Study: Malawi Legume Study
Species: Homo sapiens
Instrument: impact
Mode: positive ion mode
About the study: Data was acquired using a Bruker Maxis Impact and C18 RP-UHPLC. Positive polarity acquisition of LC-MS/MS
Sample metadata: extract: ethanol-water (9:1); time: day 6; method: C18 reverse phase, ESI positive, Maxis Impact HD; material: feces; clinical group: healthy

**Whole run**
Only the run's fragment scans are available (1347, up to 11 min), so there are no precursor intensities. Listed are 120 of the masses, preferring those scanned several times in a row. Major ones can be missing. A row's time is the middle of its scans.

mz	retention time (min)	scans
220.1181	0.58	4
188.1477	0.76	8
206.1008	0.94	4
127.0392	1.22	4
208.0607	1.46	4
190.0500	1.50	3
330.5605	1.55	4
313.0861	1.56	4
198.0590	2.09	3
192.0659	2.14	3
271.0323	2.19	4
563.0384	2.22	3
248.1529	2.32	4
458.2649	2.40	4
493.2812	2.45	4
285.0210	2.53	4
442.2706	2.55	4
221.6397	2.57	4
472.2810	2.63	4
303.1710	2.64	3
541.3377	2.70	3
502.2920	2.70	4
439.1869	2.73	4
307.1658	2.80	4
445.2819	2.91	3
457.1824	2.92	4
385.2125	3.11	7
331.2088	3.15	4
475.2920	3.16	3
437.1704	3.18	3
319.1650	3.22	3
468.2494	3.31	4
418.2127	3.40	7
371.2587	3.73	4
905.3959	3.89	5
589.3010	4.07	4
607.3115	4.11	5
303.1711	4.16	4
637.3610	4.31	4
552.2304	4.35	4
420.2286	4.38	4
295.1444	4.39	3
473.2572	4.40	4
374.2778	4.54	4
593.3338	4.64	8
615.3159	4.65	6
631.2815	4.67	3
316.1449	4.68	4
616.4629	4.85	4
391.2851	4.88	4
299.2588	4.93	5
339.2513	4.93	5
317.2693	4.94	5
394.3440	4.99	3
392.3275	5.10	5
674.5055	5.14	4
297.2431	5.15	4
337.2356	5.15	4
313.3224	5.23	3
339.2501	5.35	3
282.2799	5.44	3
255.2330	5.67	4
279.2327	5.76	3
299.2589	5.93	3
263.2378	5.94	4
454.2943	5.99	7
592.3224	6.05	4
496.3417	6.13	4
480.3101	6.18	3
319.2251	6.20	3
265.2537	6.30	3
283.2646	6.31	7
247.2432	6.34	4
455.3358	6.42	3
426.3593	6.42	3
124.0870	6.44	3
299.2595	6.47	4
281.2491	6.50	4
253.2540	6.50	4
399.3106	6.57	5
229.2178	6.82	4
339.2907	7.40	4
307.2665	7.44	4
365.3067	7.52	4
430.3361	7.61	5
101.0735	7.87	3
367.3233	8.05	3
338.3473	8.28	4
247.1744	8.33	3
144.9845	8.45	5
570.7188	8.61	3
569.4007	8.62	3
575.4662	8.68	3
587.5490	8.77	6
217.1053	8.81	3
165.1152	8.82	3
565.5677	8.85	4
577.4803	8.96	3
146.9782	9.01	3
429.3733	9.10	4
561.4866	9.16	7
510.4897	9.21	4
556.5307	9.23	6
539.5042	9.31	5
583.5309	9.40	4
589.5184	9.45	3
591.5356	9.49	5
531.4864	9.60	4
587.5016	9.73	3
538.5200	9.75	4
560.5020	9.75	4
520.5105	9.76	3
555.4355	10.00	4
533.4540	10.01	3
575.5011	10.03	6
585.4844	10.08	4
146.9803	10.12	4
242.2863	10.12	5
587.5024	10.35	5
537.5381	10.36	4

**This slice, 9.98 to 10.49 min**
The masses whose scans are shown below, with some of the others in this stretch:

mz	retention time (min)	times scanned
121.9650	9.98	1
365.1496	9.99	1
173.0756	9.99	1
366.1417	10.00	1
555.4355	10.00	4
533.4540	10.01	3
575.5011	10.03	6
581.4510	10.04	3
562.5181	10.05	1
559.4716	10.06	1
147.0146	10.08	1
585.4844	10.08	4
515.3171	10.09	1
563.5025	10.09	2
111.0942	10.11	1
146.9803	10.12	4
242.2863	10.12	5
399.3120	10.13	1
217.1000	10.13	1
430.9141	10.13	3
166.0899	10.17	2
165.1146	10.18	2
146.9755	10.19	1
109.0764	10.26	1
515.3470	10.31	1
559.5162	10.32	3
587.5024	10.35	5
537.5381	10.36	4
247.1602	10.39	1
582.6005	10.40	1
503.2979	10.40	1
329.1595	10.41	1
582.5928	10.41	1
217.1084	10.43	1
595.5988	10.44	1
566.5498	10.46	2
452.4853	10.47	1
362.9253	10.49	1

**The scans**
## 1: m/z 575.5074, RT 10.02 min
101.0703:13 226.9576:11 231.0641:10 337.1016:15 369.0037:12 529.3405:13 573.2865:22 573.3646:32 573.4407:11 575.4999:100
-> Low-mass fragments fit 101.0703 C4H9N2O+.

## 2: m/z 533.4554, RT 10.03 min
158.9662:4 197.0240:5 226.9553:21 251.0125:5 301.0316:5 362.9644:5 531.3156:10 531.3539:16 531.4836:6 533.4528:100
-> Composition C32H62NaO4+; not identified further. Another ion of the same compound would help confirm this.

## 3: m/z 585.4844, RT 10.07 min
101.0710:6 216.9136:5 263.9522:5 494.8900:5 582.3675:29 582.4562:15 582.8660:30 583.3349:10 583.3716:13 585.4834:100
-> Ion formula probably C36H66NaO4+. A better scan would help confirm this.

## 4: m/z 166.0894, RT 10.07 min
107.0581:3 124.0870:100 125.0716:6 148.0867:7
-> No confident match or formula.

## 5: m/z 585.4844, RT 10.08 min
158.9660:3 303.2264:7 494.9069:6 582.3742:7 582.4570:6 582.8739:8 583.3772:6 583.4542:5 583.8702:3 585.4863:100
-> Ion formula probably C36H66NaO4+. A better scan would help confirm this.

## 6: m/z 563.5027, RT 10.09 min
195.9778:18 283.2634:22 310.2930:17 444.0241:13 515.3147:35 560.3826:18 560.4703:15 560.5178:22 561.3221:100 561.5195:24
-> Composition C36H67O4+; not identified further. A better scan would help confirm this. Much of the strong signal is not assigned to this ion.

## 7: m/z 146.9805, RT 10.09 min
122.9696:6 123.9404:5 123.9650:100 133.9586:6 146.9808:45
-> Reads as inorganic or metal-containing ion.

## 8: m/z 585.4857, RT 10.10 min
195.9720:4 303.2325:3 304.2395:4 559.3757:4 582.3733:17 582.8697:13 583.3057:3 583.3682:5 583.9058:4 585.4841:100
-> Composition C36H66NaO4+; not identified further. A better scan would help confirm this.

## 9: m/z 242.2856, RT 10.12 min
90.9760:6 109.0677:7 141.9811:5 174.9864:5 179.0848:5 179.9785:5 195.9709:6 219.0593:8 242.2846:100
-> Ion formula probably C16H36N+.

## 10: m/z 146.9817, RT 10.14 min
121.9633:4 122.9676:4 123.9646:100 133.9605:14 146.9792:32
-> Reads as inorganic or metal-containing ion.

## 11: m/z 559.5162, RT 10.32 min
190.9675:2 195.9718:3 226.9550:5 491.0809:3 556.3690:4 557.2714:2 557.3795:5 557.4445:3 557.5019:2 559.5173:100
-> Ion formula probably C34H68N2NaO2+. Another ion of the same compound would help confirm this.

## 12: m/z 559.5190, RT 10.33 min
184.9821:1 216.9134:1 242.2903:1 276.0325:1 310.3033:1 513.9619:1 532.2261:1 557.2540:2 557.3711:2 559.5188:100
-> Ion formula probably C34H68N2NaO2+. Another ion of the same compound would help confirm this.

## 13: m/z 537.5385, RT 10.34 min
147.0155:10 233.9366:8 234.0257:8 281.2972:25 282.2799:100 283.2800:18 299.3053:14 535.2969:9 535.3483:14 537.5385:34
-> Likely formula C34H68N2O2 ([M+H]+, ion C34H69N2O2+). A better scan would help confirm this.
Chance of each structure for C34H68N2O2 [M+H]+:
N-[2-(hexadecanoylamino)ethyl]hexadecanamide, CCCCCCCCCCCCCCCC(=O)NCCNC(=O)CCCCCCCCCCCCCCC (0.26)
2-hexyl-N-[2-(2-hexyldecanoylamino)ethyl]decanamide, CCCCCCCCC(CCCCCC)C(=O)NCCNC(=O)C(CCCCCC)CCCCCCCC (0.06)
none of these (0.68)
Fragment ions:
282.2799: C18H36NO+
299.3053: C18H39N2O+
537.5385: precursor

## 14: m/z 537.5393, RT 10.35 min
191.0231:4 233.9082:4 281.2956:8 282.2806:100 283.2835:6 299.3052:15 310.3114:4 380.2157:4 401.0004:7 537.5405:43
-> Tentatively N-[2-(hexadecanoylamino)ethyl]hexadecanamide, CCCCCCCCCCCCCCCC(=O)NCCNC(=O)CCCCCCCCCCCCCCC or a related isomer (C34H68N2O2, [M+H]+). Likely class: Fatty Acyls.
Fragment ions:
281.2956: C18H37N2+
282.2806: C18H36NO+
299.3052: C18H39N2O+
537.5405: precursor

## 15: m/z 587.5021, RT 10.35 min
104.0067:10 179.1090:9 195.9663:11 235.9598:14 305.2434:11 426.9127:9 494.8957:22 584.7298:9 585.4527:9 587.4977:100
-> Ion formula probably C36H68NaO4+. Another ion of the same compound would help confirm this.

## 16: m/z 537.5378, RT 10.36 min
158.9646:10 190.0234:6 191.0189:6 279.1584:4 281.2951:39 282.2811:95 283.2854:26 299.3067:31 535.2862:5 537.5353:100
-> Tentatively N-[2-(hexadecanoylamino)ethyl]hexadecanamide, CCCCCCCCCCCCCCCC(=O)NCCNC(=O)CCCCCCCCCCCCCCC or a related isomer (C34H68N2O2, [M+H]+). Likely class: Fatty Acyls.
Fragment ions:
281.2951: C18H37N2+
282.2811: C18H36NO+
299.3067: C18H39N2O+
537.5353: precursor

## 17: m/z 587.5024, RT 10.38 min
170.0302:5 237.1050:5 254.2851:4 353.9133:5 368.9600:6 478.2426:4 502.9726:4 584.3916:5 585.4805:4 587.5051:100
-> Ion formula probably C36H68NaO4+. Another ion of the same compound would help confirm this.

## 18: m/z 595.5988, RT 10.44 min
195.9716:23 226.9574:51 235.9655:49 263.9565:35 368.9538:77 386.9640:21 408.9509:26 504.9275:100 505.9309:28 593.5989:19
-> Reads as inorganic or metal-containing ion.

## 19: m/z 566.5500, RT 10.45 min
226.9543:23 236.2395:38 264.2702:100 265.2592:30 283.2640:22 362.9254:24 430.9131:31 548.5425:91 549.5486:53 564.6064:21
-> Probably Cer 36:1;O2, C36H71NO3, as [M+H]+.

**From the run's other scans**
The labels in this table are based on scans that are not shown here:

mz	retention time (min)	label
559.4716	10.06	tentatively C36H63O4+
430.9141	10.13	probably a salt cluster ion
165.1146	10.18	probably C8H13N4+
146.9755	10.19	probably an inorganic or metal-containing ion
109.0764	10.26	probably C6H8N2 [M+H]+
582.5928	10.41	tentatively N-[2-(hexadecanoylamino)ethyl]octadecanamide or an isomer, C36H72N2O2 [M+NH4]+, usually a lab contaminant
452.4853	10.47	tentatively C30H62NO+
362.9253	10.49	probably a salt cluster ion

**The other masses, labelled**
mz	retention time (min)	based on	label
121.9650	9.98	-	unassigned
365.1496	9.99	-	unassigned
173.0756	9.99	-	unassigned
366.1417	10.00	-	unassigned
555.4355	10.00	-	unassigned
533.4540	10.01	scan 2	probably C32H62NaO4+
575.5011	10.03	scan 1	unassigned
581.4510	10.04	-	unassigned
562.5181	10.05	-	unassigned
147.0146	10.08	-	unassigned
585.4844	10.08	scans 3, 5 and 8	tentatively C36H66NaO4+
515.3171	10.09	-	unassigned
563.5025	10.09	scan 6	probably C36H67O4+ (the spectrum may be mixed)
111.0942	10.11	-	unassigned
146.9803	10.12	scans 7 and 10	probably an inorganic or metal-containing ion
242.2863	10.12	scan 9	tentatively C16H36N+
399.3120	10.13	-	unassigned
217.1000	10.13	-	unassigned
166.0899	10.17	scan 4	unassigned
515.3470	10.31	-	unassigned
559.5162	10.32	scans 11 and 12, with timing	probably [M+Na]+ of the molecule that gives 537.5381 (tentatively N-[2-(hexadecanoylamino)ethyl]hexadecanamide or an isomer), usually a lab contaminant
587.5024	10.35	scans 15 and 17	tentatively C36H68NaO4+
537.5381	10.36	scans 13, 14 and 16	tentatively N-[2-(hexadecanoylamino)ethyl]hexadecanamide or an isomer, C34H68N2O2 [M+H]+, usually a lab contaminant
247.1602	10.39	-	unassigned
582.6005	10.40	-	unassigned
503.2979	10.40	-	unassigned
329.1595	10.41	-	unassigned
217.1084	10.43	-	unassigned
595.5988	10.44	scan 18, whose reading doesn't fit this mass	unassigned
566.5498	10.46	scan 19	likely Cer 36:1;O2, C36H71NO3 [M+H]+

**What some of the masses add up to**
- At 10.36 min, 2 masses probably come from one molecule, tentatively N-[2-(hexadecanoylamino)ethyl]hexadecanamide or an isomer (C34H68N2O2), usually a lab contaminant: 537.5381 [M+H]+ and 559.5162 [M+Na]+.